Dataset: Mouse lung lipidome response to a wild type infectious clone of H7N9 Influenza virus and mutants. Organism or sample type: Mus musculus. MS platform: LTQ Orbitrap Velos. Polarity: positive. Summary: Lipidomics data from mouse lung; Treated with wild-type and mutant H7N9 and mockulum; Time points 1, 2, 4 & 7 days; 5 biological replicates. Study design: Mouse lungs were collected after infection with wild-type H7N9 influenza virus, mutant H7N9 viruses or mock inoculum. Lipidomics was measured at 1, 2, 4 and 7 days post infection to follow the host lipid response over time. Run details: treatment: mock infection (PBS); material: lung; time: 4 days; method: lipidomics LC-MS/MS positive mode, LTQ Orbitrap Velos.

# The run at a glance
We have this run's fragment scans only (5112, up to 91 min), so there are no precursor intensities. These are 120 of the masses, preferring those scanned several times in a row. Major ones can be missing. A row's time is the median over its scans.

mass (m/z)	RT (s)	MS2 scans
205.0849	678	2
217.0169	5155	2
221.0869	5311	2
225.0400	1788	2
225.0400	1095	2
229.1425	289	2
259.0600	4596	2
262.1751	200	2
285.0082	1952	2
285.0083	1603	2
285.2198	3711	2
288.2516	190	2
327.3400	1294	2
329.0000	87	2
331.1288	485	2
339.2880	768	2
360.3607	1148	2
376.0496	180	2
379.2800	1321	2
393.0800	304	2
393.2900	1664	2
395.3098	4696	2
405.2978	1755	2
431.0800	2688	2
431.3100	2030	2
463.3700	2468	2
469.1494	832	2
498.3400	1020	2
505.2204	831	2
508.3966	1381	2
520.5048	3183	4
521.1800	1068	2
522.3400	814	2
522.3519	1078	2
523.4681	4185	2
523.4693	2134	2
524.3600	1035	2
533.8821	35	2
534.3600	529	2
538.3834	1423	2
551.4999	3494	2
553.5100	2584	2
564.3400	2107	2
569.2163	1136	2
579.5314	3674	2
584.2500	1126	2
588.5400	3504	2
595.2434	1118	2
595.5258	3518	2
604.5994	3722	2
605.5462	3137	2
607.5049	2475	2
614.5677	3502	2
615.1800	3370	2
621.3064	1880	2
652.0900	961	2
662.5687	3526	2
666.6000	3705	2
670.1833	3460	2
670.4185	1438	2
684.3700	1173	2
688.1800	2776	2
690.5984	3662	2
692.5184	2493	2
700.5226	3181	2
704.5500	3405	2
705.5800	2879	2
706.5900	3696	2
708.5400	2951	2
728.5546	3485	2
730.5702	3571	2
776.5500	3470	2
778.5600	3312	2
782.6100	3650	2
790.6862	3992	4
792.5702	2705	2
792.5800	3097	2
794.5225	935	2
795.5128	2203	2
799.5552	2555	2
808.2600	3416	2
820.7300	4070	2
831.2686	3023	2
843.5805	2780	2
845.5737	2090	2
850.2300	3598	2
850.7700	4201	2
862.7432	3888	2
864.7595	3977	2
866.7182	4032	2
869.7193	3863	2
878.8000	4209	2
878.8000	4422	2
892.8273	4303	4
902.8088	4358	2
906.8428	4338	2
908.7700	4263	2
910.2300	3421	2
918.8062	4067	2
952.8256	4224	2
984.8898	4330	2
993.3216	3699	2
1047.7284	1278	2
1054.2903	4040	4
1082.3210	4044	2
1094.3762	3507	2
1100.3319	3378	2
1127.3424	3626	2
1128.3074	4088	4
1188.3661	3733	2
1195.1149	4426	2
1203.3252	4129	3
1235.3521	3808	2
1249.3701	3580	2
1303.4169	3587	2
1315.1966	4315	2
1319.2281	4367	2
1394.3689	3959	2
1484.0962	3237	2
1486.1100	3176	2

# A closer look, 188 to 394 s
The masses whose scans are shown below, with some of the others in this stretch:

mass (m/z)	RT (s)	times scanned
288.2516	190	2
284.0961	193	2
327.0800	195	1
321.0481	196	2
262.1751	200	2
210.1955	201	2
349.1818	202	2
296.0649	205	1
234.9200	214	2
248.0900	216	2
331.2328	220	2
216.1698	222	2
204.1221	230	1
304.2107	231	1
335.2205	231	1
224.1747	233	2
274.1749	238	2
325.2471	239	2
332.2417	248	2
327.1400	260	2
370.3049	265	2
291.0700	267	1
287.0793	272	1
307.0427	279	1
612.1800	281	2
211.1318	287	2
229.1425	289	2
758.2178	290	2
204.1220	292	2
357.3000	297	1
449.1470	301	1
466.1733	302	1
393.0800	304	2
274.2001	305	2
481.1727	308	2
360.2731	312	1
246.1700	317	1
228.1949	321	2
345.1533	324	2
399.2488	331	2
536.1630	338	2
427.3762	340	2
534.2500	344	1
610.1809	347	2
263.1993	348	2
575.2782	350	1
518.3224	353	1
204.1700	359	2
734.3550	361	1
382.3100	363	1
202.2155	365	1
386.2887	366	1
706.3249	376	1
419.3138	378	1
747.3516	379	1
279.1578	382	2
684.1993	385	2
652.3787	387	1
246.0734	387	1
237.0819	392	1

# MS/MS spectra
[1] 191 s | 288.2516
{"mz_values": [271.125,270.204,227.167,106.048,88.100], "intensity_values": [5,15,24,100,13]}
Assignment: Tentative composition C16H34NO3+.
Candidates for C16H33NO3 [M+H]+, with the chance of each: CCCCCCCCCCCCCNC(CO)C(=O)O: 20% | tridecyl (2S)-2-amino-3-hydroxypropanoate, CCCCCCCCCCCCCOC(=O)C(N)CO: 4% | CCCCCCCCCCCC(C)NC(CO)C(=O)O (in silico): 4% | other: 72%
Peak formulas, by exact mass: 106.048 = C3H8NO3+

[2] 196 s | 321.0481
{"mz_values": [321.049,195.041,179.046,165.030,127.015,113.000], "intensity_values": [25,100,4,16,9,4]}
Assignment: Ranked ion formulas (unconfirmed): C8H19O9P2+ 0.82; C14H15ClNaO5+ 0.15. If right, neutral C8H18O9P2, [M+H]+. If C8H19O9P2+: assigned product ions: 195.041 C6H12O5P+, 165.030 C5H10O4P+, 127.015 C2H8O4P+. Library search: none.

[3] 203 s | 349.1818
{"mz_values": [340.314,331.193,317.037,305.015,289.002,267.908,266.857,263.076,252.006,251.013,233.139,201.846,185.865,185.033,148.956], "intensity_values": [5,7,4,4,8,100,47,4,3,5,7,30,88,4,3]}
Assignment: Tentative composition C14H30NaO8+. Another ion of the same compound would help confirm this. Much of the strong signal is not assigned to this ion.

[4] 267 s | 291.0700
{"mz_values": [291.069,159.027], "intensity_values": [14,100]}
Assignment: Ranked ion formulas (unconfirmed): C12H11N4O5+ 0.14. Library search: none.

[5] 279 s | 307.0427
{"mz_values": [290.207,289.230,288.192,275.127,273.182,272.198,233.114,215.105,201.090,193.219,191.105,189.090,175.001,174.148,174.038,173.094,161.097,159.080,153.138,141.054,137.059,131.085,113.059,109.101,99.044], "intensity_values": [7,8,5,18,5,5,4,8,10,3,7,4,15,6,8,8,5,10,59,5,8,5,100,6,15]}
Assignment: Mass differences fit C5H8O4 to 175.001. By mass alone: 113.059 C6H9O2+, 99.044 C5H7O2+. Formula: undetermined. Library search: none.

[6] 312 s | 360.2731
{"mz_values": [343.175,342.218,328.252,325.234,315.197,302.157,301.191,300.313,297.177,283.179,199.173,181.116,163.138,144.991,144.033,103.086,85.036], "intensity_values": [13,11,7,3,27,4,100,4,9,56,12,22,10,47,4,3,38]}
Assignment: Tentative composition C19H38NO5+. A better scan would help confirm this. Much of the strong signal is not assigned to this ion.

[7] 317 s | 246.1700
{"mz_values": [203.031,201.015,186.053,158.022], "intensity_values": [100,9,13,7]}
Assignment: Tentative composition C12H24NO4+. A better scan would help confirm this. Much of the strong signal is not assigned to this ion.

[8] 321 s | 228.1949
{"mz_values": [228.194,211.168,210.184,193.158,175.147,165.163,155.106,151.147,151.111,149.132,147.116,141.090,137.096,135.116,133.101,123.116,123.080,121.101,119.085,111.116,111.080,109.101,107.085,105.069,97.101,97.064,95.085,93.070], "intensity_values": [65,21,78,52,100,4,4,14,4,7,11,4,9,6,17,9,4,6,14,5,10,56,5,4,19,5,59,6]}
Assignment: Ion formula C13H26NO2+; adduct and structure open.
Peak formulas, by exact mass: 93.070 = C7H9+ | 95.085 = C7H11+ | 97.064 = C6H9O+ | 97.101 = C7H13+ | 107.085 = C8H11+ | 109.101 = C8H13+ | 111.080 = C7H11O+ | 111.116 = C8H15+ | 119.085 = C9H11+ | 121.101 = C9H13+ | 123.116 = C9H15+ | 133.101 = C10H13+ | 135.116 = C10H15+ | 147.116 = C11H15+ | 149.132 = C11H17+ | 151.147 = C11H19+ | 165.163 = C12H21+ | 175.147 = C13H19+ | 193.158 = C13H21O+ | 210.184 = C13H24NO+ | 211.168 = C13H23O2+ | 228.194 = C13H26NO2+ precursor

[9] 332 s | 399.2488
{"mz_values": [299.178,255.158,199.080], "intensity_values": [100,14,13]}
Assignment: Ion formula C18H40O7P+; adduct and structure open. A better scan would help confirm this.

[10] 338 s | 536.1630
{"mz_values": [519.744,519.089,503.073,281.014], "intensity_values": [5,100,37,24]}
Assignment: Reads as siloxane background ion. A better scan would help confirm this.

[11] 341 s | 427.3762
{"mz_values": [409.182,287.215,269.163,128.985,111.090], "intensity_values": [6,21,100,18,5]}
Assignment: Ion formula C26H51O4+; adduct and structure open. A better scan would help confirm this. Much of the strong signal is not assigned to this ion.

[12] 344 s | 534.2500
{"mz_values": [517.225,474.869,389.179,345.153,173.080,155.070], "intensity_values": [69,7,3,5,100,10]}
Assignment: Likely formula C24H36O12 ([M+NH4]+, ion C24H40NO12+).
Candidates for C24H36O12 [M+NH4]+, with the chance of each: O=C1CCCCC(=O)OCCOC(=O)CCCCC(=O)OCCOC(=O)CCCCC(=O)OCCO1 (in silico): 22% | other: 78%
Peak formulas, by exact mass: 155.070 = C8H11O3+ | 173.080 = C8H13O4+ | 345.153 = C16H25O8+ | 517.225 = C24H37O12+

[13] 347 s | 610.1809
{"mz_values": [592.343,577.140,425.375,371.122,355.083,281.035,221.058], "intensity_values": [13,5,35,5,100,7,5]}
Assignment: Reads as siloxane background ion. A better scan would help confirm this.

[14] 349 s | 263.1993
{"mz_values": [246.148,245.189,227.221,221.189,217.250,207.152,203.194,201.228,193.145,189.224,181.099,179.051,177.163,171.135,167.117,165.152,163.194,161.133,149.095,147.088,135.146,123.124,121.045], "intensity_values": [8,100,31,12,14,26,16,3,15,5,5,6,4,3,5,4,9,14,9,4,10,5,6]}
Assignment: Ion formula C17H27O2+; adduct and structure open.

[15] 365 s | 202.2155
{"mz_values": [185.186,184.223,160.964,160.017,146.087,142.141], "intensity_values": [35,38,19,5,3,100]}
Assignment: Tentative composition C12H28NO+. A better scan would help confirm this. Much of the strong signal is not assigned to this ion.

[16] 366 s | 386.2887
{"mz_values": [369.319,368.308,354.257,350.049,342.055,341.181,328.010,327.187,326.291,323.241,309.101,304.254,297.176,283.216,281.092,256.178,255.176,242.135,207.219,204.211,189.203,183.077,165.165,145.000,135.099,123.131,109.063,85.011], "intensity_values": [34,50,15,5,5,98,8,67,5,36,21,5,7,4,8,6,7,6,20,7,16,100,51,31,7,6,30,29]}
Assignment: Tentative composition C21H40NO5+. A better scan would help confirm this. Much of the strong signal is not assigned to this ion.

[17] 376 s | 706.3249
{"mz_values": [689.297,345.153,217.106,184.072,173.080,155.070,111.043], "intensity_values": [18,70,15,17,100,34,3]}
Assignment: Ion formula C32H52NO16+; adduct and structure open.
Peak formulas, by exact mass: 155.070 = C8H11O3+ | 173.080 = C8H13O4+ | 217.106 = C10H17O5+ | 345.153 = C16H25O8+ | 689.297 = C32H49O16+

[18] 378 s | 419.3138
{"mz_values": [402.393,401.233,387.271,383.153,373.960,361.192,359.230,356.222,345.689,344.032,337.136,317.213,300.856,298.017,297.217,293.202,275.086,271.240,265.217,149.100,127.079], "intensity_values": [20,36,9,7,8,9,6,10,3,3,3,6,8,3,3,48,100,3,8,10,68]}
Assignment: Tentative composition C26H43O4+. A better scan would help confirm this. Much of the strong signal is not assigned to this ion.

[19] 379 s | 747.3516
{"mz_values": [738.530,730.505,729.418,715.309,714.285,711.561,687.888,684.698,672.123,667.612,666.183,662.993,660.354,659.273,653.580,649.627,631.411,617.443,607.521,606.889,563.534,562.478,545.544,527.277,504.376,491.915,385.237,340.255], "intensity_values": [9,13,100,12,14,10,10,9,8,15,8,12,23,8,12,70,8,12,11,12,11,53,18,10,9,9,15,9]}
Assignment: Tentative composition C34H55N2O16+. Another ion of the same compound would help confirm this. Much of the strong signal is not assigned to this ion.

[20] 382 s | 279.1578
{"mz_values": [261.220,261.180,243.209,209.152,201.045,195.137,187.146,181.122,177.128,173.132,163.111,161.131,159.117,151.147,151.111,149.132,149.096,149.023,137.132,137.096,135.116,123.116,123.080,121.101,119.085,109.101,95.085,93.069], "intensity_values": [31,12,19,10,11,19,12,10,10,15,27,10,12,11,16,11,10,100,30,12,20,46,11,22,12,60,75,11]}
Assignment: Likely formula C16H22O4 ([M+H]+, ion C16H23O4+). Likely class: Benzene and substituted derivatives.
Peak formulas, by exact mass: 93.069 = C7H9+ | 95.085 = C7H11+ | 109.101 = C8H13+ | 119.085 = C9H11+ | 121.101 = C9H13+ | 123.080 = C8H11O+ | 123.116 = C9H15+ | 135.116 = C10H15+ | 137.096 = C9H13O+ | 137.132 = C10H17+ | 149.023 = C8H5O3+ | 149.096 = C10H13O+ | 149.132 = C11H17+ | 151.111 = C10H15O+ | 151.147 = C11H19+ | 159.117 = C12H15+ | 161.131 = C12H17+ | 163.111 = C11H15O+ | 173.132 = C13H17+ | 177.128 = C12H17O+ | 181.122 = C11H17O2+ | 195.137 = C12H19O2+ | 209.152 = C13H21O2+

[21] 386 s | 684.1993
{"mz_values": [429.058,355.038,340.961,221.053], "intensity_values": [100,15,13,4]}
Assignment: Reads as siloxane background ion. A better scan would help confirm this.

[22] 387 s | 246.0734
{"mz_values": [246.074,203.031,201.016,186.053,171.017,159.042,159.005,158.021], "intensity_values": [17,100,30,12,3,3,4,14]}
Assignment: Mass differences fit C2H7N to 201.016, C2H4O2 to 186.053. Formula: undetermined. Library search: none.

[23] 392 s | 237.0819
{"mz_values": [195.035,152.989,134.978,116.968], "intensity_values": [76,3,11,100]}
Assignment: Reads as inorganic or metal-containing ion.

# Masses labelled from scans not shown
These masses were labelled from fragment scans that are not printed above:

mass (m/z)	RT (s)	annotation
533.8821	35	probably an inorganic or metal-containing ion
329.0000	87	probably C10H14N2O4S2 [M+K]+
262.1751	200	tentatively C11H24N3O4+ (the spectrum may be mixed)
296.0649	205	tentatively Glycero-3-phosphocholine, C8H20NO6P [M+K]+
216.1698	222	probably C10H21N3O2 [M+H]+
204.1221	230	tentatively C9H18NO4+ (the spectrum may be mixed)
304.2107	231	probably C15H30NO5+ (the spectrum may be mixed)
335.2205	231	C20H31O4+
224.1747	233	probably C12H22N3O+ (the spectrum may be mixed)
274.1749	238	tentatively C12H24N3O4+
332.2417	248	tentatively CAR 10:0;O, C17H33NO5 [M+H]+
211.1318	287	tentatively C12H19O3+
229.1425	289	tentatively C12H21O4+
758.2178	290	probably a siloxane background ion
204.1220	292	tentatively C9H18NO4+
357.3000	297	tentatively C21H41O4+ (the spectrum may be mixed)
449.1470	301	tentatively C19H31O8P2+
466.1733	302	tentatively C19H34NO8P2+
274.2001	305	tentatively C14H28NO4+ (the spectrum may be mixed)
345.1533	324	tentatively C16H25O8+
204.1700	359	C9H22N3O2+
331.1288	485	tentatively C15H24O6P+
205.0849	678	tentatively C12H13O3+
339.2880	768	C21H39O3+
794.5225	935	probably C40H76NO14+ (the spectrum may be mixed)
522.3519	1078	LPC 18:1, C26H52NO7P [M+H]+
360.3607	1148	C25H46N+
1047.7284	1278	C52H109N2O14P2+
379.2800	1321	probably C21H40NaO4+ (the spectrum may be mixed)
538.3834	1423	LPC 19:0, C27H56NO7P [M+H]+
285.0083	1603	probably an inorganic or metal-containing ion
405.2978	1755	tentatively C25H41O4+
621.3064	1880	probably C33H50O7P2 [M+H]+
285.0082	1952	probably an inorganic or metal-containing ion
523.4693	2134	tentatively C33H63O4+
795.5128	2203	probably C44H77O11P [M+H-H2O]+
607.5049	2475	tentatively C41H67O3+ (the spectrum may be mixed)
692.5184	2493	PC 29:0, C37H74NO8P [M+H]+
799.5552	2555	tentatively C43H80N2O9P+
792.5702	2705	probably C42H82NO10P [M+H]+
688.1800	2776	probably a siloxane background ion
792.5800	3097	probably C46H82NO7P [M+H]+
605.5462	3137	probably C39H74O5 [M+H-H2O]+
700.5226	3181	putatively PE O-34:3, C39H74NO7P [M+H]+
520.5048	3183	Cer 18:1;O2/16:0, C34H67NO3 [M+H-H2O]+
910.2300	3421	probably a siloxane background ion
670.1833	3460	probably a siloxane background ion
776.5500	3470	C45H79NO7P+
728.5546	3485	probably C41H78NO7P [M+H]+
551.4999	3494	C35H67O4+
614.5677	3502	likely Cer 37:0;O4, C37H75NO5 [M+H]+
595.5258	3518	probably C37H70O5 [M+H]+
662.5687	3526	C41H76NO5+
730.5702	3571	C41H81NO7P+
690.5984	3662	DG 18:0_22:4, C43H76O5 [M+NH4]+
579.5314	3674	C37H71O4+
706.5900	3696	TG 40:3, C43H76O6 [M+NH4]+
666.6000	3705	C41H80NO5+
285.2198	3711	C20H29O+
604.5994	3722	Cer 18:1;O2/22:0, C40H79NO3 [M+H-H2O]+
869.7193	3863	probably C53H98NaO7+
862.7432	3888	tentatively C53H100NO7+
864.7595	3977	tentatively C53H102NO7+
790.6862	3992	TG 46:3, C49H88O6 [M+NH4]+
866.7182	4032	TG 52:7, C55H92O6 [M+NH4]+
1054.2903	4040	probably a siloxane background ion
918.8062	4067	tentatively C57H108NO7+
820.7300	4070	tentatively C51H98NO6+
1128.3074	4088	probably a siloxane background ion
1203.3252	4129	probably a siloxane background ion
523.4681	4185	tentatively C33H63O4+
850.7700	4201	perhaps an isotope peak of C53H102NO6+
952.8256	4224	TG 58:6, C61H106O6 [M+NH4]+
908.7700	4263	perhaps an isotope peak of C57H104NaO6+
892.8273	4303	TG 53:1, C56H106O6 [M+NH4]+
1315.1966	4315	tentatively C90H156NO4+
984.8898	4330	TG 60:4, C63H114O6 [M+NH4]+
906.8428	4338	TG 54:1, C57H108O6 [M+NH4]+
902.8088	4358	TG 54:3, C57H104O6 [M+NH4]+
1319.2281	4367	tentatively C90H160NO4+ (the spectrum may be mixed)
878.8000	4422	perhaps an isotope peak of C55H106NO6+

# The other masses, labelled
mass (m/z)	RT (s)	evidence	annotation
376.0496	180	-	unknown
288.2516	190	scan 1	tentatively C16H34NO3+
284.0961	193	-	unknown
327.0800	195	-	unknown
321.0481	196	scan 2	unknown
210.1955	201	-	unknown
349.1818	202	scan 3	tentatively C14H30NaO8+ (the spectrum may be mixed)
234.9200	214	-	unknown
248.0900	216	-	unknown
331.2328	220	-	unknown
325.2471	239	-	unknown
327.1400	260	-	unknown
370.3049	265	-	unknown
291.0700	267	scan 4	unknown
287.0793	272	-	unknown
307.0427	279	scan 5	unknown
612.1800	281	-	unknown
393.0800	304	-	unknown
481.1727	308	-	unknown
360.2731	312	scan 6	tentatively C19H38NO5+ (the spectrum may be mixed)
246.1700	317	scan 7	tentatively C12H24NO4+ (the spectrum may be mixed)
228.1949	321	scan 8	C13H26NO2+
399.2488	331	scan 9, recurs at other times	probably C18H40O7P+ (perhaps background, or a peak's tail)
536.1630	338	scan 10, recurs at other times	probably a siloxane background ion (perhaps background, or a peak's tail)
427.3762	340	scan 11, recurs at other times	probably C26H51O4+ (the spectrum may be mixed) (perhaps background, or a peak's tail)
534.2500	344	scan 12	probably C24H36O12 [M+NH4]+
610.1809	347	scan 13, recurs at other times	probably a siloxane background ion (perhaps background, or a peak's tail)
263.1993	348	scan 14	probably C17H27O2+
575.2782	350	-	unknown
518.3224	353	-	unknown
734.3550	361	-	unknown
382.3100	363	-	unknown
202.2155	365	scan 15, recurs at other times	tentatively C12H28NO+ (the spectrum may be mixed) (perhaps background, or a peak's tail)
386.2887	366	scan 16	tentatively C21H40NO5+ (the spectrum may be mixed)
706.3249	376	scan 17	C32H52NO16+
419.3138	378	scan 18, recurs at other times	tentatively C26H43O4+ (the spectrum may be mixed) (perhaps background, or a peak's tail)
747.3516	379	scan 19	tentatively C34H55N2O16+ (the spectrum may be mixed)
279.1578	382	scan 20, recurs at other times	probably C16H22O4 [M+H]+ (perhaps background, or a peak's tail)
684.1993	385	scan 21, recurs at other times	probably a siloxane background ion (perhaps background, or a peak's tail)
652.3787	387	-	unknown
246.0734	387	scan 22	unknown
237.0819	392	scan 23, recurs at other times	probably an inorganic or metal-containing ion (perhaps background, or a peak's tail)
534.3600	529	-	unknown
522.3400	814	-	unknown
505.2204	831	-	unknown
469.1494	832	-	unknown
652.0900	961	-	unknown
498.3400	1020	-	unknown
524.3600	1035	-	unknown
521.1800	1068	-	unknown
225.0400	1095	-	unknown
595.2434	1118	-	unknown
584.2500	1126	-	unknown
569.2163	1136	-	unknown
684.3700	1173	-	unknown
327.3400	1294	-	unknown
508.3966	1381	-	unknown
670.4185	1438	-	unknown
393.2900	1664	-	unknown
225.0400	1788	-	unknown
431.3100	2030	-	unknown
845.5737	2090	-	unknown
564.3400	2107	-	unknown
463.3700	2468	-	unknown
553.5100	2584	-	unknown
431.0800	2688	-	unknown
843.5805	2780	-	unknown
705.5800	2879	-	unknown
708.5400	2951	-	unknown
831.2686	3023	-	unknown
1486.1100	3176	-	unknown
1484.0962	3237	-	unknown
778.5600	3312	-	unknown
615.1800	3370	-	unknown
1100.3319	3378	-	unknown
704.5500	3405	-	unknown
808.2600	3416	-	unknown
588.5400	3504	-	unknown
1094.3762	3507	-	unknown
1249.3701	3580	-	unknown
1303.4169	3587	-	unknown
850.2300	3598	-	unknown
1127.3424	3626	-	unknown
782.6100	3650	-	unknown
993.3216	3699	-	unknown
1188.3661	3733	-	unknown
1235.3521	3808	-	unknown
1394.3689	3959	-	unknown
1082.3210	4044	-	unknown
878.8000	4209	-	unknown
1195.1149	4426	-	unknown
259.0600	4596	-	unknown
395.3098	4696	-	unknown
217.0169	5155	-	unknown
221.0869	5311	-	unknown